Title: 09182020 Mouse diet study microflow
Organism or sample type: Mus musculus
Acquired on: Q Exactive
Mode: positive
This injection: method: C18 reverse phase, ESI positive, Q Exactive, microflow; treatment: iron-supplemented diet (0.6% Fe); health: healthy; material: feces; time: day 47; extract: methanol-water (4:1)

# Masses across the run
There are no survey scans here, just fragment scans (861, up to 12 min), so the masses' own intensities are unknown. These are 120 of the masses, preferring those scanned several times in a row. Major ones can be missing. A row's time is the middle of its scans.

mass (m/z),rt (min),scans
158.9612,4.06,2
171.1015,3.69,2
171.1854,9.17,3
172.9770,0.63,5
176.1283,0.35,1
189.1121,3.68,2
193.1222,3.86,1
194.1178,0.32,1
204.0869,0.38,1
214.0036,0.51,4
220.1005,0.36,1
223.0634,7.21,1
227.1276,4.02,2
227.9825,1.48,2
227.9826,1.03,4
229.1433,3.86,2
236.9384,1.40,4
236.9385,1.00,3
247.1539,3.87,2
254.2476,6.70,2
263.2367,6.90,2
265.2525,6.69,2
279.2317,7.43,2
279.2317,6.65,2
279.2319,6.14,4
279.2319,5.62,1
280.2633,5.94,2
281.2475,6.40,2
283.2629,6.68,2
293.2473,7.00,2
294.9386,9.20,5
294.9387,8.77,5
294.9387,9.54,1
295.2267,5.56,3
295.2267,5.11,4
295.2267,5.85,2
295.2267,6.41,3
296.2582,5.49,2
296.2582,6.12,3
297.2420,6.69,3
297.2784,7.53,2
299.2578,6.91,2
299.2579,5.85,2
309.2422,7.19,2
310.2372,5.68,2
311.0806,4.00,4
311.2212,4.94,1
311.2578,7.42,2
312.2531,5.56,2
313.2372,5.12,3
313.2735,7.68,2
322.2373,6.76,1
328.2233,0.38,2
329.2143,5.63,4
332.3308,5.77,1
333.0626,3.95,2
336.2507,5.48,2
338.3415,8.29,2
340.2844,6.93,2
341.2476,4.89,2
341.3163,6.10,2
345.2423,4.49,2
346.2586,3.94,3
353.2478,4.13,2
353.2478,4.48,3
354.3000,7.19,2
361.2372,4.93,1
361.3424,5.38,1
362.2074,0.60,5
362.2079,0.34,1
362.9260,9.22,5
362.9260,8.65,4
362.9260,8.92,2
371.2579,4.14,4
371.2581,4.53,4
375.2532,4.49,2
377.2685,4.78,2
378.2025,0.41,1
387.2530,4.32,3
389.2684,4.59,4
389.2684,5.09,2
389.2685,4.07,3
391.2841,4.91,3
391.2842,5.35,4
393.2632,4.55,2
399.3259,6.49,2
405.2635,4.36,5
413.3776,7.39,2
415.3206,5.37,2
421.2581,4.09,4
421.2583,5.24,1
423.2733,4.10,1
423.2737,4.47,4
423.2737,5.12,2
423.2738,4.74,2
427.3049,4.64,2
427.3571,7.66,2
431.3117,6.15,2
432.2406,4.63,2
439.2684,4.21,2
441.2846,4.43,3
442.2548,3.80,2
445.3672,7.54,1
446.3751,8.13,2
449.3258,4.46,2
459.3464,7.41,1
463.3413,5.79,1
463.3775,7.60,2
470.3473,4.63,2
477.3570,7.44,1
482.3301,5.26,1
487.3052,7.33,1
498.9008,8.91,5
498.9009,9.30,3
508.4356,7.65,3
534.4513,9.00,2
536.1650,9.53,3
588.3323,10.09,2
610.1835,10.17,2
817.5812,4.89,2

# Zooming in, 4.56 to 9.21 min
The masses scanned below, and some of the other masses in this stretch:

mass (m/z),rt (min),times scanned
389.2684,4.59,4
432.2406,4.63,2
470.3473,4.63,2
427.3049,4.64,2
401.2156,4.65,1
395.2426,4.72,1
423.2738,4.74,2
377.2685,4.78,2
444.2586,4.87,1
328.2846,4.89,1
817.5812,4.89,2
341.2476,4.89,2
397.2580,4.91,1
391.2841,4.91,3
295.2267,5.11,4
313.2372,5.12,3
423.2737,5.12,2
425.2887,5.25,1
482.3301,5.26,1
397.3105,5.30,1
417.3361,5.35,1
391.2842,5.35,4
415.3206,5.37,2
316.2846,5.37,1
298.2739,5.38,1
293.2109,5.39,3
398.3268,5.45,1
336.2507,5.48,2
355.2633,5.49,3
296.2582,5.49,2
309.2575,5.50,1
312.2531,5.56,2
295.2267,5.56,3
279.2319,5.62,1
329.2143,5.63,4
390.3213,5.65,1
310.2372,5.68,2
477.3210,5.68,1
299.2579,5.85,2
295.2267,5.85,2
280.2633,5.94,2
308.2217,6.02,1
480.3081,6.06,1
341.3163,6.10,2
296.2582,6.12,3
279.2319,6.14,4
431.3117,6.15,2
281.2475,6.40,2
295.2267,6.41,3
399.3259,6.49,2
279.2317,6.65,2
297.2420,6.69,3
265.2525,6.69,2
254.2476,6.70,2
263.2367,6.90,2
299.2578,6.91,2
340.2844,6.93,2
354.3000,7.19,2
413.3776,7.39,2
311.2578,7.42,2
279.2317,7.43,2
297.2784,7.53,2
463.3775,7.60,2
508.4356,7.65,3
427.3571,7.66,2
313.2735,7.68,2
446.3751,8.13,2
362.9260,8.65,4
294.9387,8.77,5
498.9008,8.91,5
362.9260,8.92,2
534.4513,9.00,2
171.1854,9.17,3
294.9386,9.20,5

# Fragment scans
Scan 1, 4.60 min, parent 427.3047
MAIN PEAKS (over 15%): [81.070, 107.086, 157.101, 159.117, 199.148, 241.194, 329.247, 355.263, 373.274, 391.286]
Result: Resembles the [M+H]+ spectrum of Muricholic acid (CC(CCC(=O)O)C1CCC2C3C(O)C(O)C4CC(O)CCC4(C)C3CCC12C, m/z 409.2949); the precursor differs by +H2O. Ion formula C24H43O6+. The link is tentative.
Peak formulas, by exact mass:
- m/z 391.286 C24H39O4+ (2 H2O lost)
- m/z 373.274 C24H37O3+ (3 H2O lost)
- m/z 199.148 C15H19+
- m/z 159.117 C12H15+
- m/z 157.101 C12H13+
- m/z 107.086 C8H11+
- m/z 81.070 C6H9+

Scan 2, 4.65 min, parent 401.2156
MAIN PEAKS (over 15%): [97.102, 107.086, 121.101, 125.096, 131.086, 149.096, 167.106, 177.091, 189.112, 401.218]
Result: Ion C20H33O8+, likely [M+H]+ of C20H32O8; structure open. Confidence 0.91.
Peak formulas, by exact mass:
- m/z 401.218 precursor
- m/z 189.112 C9H17O4+
- m/z 177.091 C11H13O2+
- m/z 167.106 C10H15O2+
- m/z 149.096 C10H13O+
- m/z 131.086 C10H11+
- m/z 125.096 C8H13O+
- m/z 107.086 C8H11+
- m/z 97.102 C7H13+

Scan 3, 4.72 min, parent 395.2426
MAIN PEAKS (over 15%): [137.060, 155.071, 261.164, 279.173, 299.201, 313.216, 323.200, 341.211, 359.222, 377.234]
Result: The ion is C22H35O6+. Confidence 0.99.
Peak formulas, by exact mass:
- m/z 359.222 C22H31O4+ (2 H2O lost)
- m/z 323.200 C22H27O2+
- m/z 313.216 C21H29O2+
- m/z 299.201 C20H27O2+
- m/z 261.164 C20H21+
- m/z 155.071 C8H11O3+
- m/z 137.060 C8H9O2+

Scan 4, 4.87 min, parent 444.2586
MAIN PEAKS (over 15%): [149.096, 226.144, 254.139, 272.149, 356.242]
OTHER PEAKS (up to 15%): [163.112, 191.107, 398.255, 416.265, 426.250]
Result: Ion C22H38NO8+, likely [M+H]+ of C22H37NO8; structure open. Confidence 0.75.
Peak formulas, by exact mass:
- m/z 426.250 C22H36NO7+ (H2O lost)
- m/z 416.265 C21H38NO7+ (CO lost)
- m/z 398.255 C21H36NO6+ (CH2O2 lost)
- m/z 272.149 C13H22NO5+ (C9H16O3 lost)
- m/z 254.139 C13H20NO4+ (C9H18O4 lost)
- m/z 226.144 C12H20NO3+
- m/z 191.107 C12H15O2+
- m/z 163.112 C11H15O+
- m/z 149.096 C10H13O+

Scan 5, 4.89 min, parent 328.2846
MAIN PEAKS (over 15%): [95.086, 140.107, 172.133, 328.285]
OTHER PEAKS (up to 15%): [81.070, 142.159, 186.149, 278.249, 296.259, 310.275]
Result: The ion is C19H38NO3+. Confidence 0.99.
Peak formulas, by exact mass:
- m/z 328.285 precursor
- m/z 310.275 C19H36NO2+ (H2O lost)
- m/z 296.259 C18H34NO2+ (CH4O lost)
- m/z 278.249 C18H32NO+
- m/z 186.149 C10H20NO2+ (C9H18O lost)
- m/z 172.133 C9H18NO2+ (C10H20O lost)
- m/z 142.159 C9H20N+ (C10H18O3 lost)
- m/z 140.107 C8H14NO+ (C11H24O2 lost)
- m/z 95.086 C7H11+
- m/z 81.070 C6H9+

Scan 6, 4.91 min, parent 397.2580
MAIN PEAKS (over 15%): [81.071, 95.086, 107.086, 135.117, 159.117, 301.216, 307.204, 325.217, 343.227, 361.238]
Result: The ion is C22H37O6+. Confidence 0.92.
Peak formulas, by exact mass:
- m/z 361.238 C22H33O4+ (2 H2O lost)
- m/z 343.227 C22H31O3+ (3 H2O lost)
- m/z 325.217 C22H29O2+
- m/z 301.216 C20H29O2+
- m/z 159.117 C12H15+
- m/z 107.086 C8H11+
- m/z 95.086 C7H11+
- m/z 81.071 C6H9+

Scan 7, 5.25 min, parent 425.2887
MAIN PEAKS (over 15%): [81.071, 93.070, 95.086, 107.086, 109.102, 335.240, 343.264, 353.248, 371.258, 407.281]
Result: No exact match. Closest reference: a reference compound, CC(CCC(=O)O)C1CCC2C3C(=O)C(O)C4CC(O)CCC4(C)C3CCC12C ([M+H]+ 407.2792), shifted by +18.0106 (+H2O). That gives C24H41O6+. Probably water added: a hydrated form, or a less dehydrated ion of the same compound; the site is not known. The scaffold is a hypothesis.
Peak formulas, by exact mass:
- m/z 407.281 C24H39O5+ (H2O lost)
- m/z 371.258 C24H35O3+ (3 H2O lost)
- m/z 353.248 C24H33O2+
- m/z 343.264 C23H35O2+
- m/z 109.102 C8H13+
- m/z 107.086 C8H11+
- m/z 95.086 C7H11+
- m/z 93.070 C7H9+
- m/z 81.071 C6H9+

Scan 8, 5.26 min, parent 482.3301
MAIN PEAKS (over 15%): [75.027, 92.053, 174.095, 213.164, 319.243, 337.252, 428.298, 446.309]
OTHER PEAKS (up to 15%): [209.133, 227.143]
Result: Ion C27H48NO4S+, likely [M+H]+ of C27H47NO4S; structure open. Confidence 0.96. Likely class: Steroids and steroid derivatives.
Peak formulas, by exact mass:
- m/z 446.309 C27H44NO2S+ (2 H2O lost)
- m/z 428.298 C27H42NOS+ (3 H2O lost)
- m/z 319.243 C24H31+
- m/z 227.143 C16H19O+
- m/z 213.164 C16H21+
- m/z 209.133 C16H17+
- m/z 174.095 C8H16NOS+
- m/z 92.053 C3H10NS+
- m/z 75.027 C3H7S+
Candidates for C27H47NO4S [M+H]+, with the chance of each:
- CSCCNC(=O)CCC(C)C1CCC2C3C(O)CC4CC(O)CCC4(C)C3CC(O)C12C (45%)
- CSCCNC(=O)CCC(C)C1CCC2C3C(O)C(O)C4CC(O)CCC4(C)C3CCC12C (14%)
- CSCCNC(=O)CCC(C)C1C(O)CC2C3C(O)CC4CC(O)CCC4(C)C3CCC21C (in silico) (3%)
- not listed (38%)

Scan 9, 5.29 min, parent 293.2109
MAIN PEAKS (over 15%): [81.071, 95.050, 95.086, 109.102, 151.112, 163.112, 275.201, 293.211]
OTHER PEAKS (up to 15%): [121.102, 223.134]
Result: The ion is C18H29O3+. Confidence 1.00.
Peak formulas, by exact mass:
- m/z 293.211 precursor
- m/z 275.201 C18H27O2+ (H2O lost)
- m/z 223.134 C13H19O3+ (C5H10 lost)
- m/z 163.112 C11H15O+ (C7H14O2 lost)
- m/z 151.112 C10H15O+ (C8H14O2 lost)
- m/z 109.102 C8H13+ (C10H16O3 lost)
- m/z 95.086 C7H11+ (C11H18O3 lost)
- m/z 95.050 C6H7O+ (C12H22O2 lost)
- m/z 81.071 C6H9+

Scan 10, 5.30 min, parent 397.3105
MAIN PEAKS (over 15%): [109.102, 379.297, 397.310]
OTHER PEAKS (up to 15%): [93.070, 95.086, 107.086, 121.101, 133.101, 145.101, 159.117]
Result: The ion is C27H41O2+. Confidence 1.00.
Peak formulas, by exact mass:
- m/z 397.310 precursor
- m/z 159.117 C12H15+
- m/z 145.101 C11H13+
- m/z 109.102 C8H13+
- m/z 107.086 C8H11+
- m/z 95.086 C7H11+
- m/z 93.070 C7H9+
Candidates, with the chance of each:
- Calcitetrol, C=C1C(=CC=C2CCCC3(C)C2CCC3C(C)CCC(O)C(C)(C)O)CC(O)CC1O as [M+H-2H2O]+ (7%)
- delta7-Dafachronic acid, CC(CCCC(C)C1CCC2C3=CCC4CC(=O)CCC4(C)C3CCC21C)C(=O)O as [M+H-H2O]+ (3%)
- not listed (90%)

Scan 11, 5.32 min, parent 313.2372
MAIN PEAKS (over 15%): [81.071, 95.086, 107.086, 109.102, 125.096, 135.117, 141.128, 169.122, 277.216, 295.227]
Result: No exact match. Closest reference: FA 18:2;O3 ([M+H-H2O]+ 311.2217), shifted by +2.0157 (+H2). That gives C18H33O4+. Treat the relationship as a lead only.
Peak formulas, by exact mass:
- m/z 295.227 C18H31O3+ (H2O lost)
- m/z 277.216 C18H29O2+ (2 H2O lost)
- m/z 125.096 C8H13O+ (C10H20O3 lost)
- m/z 109.102 C8H13+
- m/z 107.086 C8H11+
- m/z 95.086 C7H11+
- m/z 81.071 C6H9+

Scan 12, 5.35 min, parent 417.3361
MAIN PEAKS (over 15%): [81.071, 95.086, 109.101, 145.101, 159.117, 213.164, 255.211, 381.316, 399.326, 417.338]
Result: The ion is C27H45O3+. Confidence 1.00.
Peak formulas, by exact mass:
- m/z 417.338 precursor
- m/z 399.326 C27H43O2+ (H2O lost)
- m/z 381.316 C27H41O+ (2 H2O lost)
- m/z 255.211 C19H27+ (C8H18O3 lost)
- m/z 213.164 C16H21+
- m/z 159.117 C12H15+
- m/z 145.101 C11H13+
- m/z 109.101 C8H13+
- m/z 95.086 C7H11+
- m/z 81.071 C6H9+

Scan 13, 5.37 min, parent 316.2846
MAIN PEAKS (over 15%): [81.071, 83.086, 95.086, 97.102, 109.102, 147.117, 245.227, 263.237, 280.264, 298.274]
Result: The ion is C18H38NO3+. Confidence 1.00.
Peak formulas, by exact mass:
- m/z 298.274 C18H36NO2+ (H2O lost)
- m/z 280.264 C18H34NO+ (2 H2O lost)
- m/z 263.237 C18H31O+ (2 H2O + NH3 lost)
- m/z 245.227 C18H29+
- m/z 109.102 C8H13+
- m/z 97.102 C7H13+
- m/z 95.086 C7H11+
- m/z 83.086 C6H11+
- m/z 81.071 C6H9+

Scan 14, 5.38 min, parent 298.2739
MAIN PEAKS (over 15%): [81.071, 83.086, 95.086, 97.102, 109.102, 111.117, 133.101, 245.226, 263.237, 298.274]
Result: The ion is C18H36NO2+. Confidence 1.00. Likely class: Fatty Acyls.
Peak formulas, by exact mass:
- m/z 298.274 precursor
- m/z 263.237 C18H31O+ (H2O + NH3 lost)
- m/z 245.226 C18H29+ (2 H2O + NH3 lost)
- m/z 111.117 C8H15+ (C10H21NO2 lost)
- m/z 109.102 C8H13+ (C10H23NO2 lost)
- m/z 97.102 C7H13+
- m/z 95.086 C7H11+
- m/z 83.086 C6H11+
- m/z 81.071 C6H9+

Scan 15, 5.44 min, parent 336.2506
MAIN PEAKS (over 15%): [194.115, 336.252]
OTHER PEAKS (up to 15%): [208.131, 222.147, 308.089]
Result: The ion is C18H35NNaO3+. Confidence 0.91.
Peak formulas, by exact mass:
- m/z 336.252 precursor
- m/z 208.131 C10H19NNaO2+ (C8H16O lost)
- m/z 194.115 C9H17NNaO2+ (C9H18O lost)

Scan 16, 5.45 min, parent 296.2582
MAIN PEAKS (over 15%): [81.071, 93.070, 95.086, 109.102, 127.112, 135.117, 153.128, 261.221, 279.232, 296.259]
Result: The ion is C18H34NO2+. Confidence 0.98.
Peak formulas, by exact mass:
- m/z 296.259 precursor
- m/z 279.232 C18H31O2+ (NH3 lost)
- m/z 261.221 C18H29O+ (H2O + NH3 lost)
- m/z 153.128 C10H17O+ (C8H17NO lost)
- m/z 127.112 C8H15O+ (C10H19NO lost)
- m/z 109.102 C8H13+ (C10H21NO2 lost)
- m/z 95.086 C7H11+
- m/z 93.070 C7H9+
- m/z 81.071 C6H9+

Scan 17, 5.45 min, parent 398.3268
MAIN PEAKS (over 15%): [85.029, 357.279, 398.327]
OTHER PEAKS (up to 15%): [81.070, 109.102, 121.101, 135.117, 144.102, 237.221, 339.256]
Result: Ion C23H44NO4+, likely [M]+ of C23H44NO4; structure open. Confidence 0.98.
Peak formulas, by exact mass:
- m/z 398.327 precursor
- m/z 85.029 C4H5O2+
- m/z 81.070 C6H9+

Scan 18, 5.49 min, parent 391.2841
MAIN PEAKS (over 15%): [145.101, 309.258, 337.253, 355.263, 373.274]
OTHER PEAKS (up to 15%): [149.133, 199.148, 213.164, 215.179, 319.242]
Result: Putatively 12-Ketolithocholic acid (C24H38O4, [M+H]+): CC(CCC(=O)O)C1CCC2C3CCC4CC(O)CCC4(C)C3CC(=O)C12C.
Peak formulas, by exact mass:
- m/z 373.274 C24H37O3+ (H2O lost)
- m/z 355.263 C24H35O2+ (2 H2O lost)
- m/z 337.253 C24H33O+ (3 H2O lost)
- m/z 319.242 C24H31+
- m/z 309.258 C23H33+
- m/z 215.179 C16H23+ (C8H16O4 lost)
- m/z 213.164 C16H21+ (C8H18O4 lost)
- m/z 199.148 C15H19+ (C9H20O4 lost)
- m/z 149.133 C11H17+
- m/z 145.101 C11H13+

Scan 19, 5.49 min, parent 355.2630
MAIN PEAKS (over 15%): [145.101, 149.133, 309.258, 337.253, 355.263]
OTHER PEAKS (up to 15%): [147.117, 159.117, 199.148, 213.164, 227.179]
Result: The ion is C24H35O2+. May be an in-source fragment. Confidence 1.00.
Peak formulas, by exact mass:
- m/z 355.263 precursor
- m/z 337.253 C24H33O+ (H2O lost)
- m/z 309.258 C23H33+ (CH2O2 lost)
- m/z 227.179 C17H23+ (C7H12O2 lost)
- m/z 213.164 C16H21+ (C8H14O2 lost)
- m/z 199.148 C15H19+ (C9H16O2 lost)
- m/z 159.117 C12H15+ (C12H20O2 lost)
- m/z 149.133 C11H17+
- m/z 145.101 C11H13+

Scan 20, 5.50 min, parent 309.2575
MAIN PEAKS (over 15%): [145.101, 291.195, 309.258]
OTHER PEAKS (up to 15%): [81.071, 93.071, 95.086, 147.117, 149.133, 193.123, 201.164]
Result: The ion is C23H33+. May be an in-source fragment. Confidence 0.95.
Peak formulas, by exact mass:
- m/z 309.258 precursor
- m/z 201.164 C15H21+ (C8H12 lost)
- m/z 149.133 C11H17+ (C12H16 lost)
- m/z 145.101 C11H13+ (C12H20 lost)
- m/z 95.086 C7H11+
- m/z 93.071 C7H9+
- m/z 81.071 C6H9+

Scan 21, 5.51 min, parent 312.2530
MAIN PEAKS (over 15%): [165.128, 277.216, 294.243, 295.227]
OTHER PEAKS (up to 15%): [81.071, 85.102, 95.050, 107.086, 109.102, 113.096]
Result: The ion is C18H34NO3+. Confidence 1.00.
Peak formulas, by exact mass:
- m/z 295.227 C18H31O3+ (NH3 lost)
- m/z 294.243 C18H32NO2+ (H2O lost)
- m/z 277.216 C18H29O2+ (H2O + NH3 lost)
- m/z 165.128 C11H17O+ (C7H17NO2 lost)
- m/z 113.096 C7H13O+ (C11H21NO2 lost)
- m/z 109.102 C8H13+
- m/z 107.086 C8H11+
- m/z 95.050 C6H7O+
- m/z 85.102 C6H13+
- m/z 81.071 C6H9+

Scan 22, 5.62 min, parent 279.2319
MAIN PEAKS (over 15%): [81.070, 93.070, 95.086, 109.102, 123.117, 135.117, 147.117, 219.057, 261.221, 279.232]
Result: The ion is C18H31O2+. Confidence 1.00.
Peak formulas, by exact mass:
- m/z 279.232 precursor
- m/z 123.117 C9H15+ (C9H16O2 lost)
- m/z 109.102 C8H13+ (C10H18O2 lost)
- m/z 95.086 C7H11+ (C11H20O2 lost)
- m/z 93.070 C7H9+ (C11H22O2 lost)
- m/z 81.070 C6H9+ (C12H22O2 lost)

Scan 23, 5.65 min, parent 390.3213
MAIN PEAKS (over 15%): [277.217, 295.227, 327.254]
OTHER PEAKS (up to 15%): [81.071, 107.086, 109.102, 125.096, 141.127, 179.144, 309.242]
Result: Tentative composition C21H44NO5+. Confidence 0.67.
Peak formulas, by exact mass:
- m/z 327.254 C19H35O4+
- m/z 309.242 C19H33O3+
- m/z 295.227 C18H31O3+
- m/z 277.217 C18H29O2+
- m/z 141.127 C9H17O+
- m/z 125.096 C8H13O+
- m/z 109.102 C8H13+
- m/z 107.086 C8H11+
- m/z 81.071 C6H9+

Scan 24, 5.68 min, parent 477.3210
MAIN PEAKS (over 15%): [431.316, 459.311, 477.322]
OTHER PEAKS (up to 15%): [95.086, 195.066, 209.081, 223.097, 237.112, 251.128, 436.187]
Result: The ion is C28H45O6+. Confidence 0.95.
Peak formulas, by exact mass:
- m/z 477.322 precursor
- m/z 459.311 C28H43O5+ (H2O lost)
- m/z 431.316 C27H43O4+ (CH2O2 lost)
- m/z 251.128 C14H19O4+
- m/z 237.112 C13H17O4+
- m/z 223.097 C12H15O4+
- m/z 209.081 C11H13O4+
- m/z 195.066 C10H11O4+
- m/z 95.086 C7H11+

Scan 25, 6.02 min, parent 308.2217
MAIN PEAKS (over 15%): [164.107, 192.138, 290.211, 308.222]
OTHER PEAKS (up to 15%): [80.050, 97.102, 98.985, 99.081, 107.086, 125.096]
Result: Ion C18H30NO3+, likely [M+H]+ of C18H29NO3; structure open. Confidence 0.95.
Peak formulas, by exact mass:
- m/z 308.222 precursor
- m/z 290.211 C18H28NO2+ (H2O lost)
- m/z 192.138 C12H18NO+ (C6H12O2 lost)
- m/z 164.107 C10H14NO+ (C8H16O2 lost)
- m/z 125.096 C8H13O+ (C10H17NO2 lost)
- m/z 107.086 C8H11+
- m/z 99.081 C6H11O+
- m/z 97.102 C7H13+
- m/z 80.050 C5H6N+
Candidates for C18H29NO3 [M+H]+, with the chance of each:
- CCCCCc1ccc(C(=O)CCCCCCCC(=O)O)[nH]1 (in silico) (18%)
- not listed (82%)

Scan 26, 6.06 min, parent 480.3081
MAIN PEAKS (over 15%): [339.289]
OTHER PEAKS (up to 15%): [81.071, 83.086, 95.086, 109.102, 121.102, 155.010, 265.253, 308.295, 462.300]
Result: LPE 18:1, C23H46NO7P, [M+H]+; lysophosphatidylethanolamine by its class-specific fragments.
Peak formulas, by exact mass:
- m/z 339.289 C21H39O3+ (C2H8NO4P lost)
- m/z 308.295 C20H38NO+ (C3H9O6P lost)
- m/z 265.253 C18H33O+
- m/z 155.010 C3H8O5P+
- m/z 109.102 C8H13+
- m/z 95.086 C7H11+
- m/z 83.086 C6H11+
- m/z 81.071 C6H9+

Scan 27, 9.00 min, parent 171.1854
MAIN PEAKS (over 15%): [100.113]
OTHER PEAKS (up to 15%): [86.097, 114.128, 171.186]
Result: Ion C10H23N2+, likely [M+H]+ of C10H22N2; structure open. Confidence 0.87.
Peak formulas, by exact mass:
- m/z 171.186 precursor
- m/z 100.113 C6H14N+ (C4H9N lost)
- m/z 86.097 C5H12N+ (C5H11N lost)

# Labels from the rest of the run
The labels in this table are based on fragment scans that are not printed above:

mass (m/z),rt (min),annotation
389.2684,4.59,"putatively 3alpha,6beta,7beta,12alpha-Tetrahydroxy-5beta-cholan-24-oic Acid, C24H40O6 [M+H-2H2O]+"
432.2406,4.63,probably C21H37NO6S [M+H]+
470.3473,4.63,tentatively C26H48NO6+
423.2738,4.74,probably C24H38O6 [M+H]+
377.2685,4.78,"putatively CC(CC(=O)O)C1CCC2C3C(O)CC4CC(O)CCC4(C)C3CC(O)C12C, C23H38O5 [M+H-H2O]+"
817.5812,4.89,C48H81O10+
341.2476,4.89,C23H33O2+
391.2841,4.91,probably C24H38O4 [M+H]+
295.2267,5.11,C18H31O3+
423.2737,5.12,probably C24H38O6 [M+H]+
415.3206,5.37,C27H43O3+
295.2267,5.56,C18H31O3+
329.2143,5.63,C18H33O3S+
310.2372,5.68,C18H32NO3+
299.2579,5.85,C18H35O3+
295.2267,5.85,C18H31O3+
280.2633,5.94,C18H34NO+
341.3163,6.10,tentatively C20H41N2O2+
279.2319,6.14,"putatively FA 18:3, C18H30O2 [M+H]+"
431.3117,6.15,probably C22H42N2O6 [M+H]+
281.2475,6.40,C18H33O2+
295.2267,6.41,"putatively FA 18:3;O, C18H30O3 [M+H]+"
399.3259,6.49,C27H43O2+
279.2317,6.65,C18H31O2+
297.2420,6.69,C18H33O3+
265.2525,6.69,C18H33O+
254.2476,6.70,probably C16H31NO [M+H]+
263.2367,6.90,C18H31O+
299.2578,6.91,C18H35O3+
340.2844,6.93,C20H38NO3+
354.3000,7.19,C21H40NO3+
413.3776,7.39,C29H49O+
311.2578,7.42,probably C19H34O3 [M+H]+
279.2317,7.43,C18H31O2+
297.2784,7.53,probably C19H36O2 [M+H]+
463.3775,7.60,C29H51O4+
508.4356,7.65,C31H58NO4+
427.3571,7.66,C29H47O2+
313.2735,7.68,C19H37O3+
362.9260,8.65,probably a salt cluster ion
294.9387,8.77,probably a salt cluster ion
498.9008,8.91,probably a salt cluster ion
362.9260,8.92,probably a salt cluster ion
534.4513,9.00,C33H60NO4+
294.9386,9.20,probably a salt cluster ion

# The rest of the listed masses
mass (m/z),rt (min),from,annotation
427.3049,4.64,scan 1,C24H43O6+
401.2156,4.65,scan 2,probably C20H32O8 [M+H]+
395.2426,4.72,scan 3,C22H35O6+
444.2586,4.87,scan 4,probably C22H37NO8 [M+H]+
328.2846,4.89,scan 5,C19H38NO3+
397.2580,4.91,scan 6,C22H37O6+
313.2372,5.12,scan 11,C18H33O4+
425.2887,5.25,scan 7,C24H41O6+
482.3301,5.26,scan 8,probably C27H47NO4S [M+H]+
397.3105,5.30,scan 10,C27H41O2+
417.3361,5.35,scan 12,C27H45O3+
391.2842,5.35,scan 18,"putatively 12-Ketolithocholic acid, C24H38O4 [M+H]+"
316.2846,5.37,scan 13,C18H38NO3+
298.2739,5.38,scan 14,C18H36NO2+
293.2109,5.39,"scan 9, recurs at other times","C18H29O3+ (perhaps background, or a peak's tail)"
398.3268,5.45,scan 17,probably C23H44NO4 [M]+
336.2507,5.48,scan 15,C18H35NNaO3+
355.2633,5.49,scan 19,C24H35O2+
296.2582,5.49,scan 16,C18H34NO2+
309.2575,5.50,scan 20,probably C23H33+
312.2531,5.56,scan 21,C18H34NO3+
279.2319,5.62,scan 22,C18H31O2+
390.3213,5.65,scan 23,tentatively C21H44NO5+
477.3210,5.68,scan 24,C28H45O6+
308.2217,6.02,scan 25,probably C18H29NO3 [M+H]+
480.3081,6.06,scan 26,"LPE 18:1, C23H46NO7P [M+H]+"
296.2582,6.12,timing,probably [M+NH4]+ of the molecule that gives 279.2319 (putatively FA 18:3)
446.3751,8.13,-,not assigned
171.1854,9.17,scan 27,probably C10H22N2 [M+H]+

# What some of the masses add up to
- At 6.14 min, 2 masses probably come from one molecule, putatively FA 18:3 (C18H30O2): 279.2319 [M+H]+ and 296.2582 [M+NH4]+.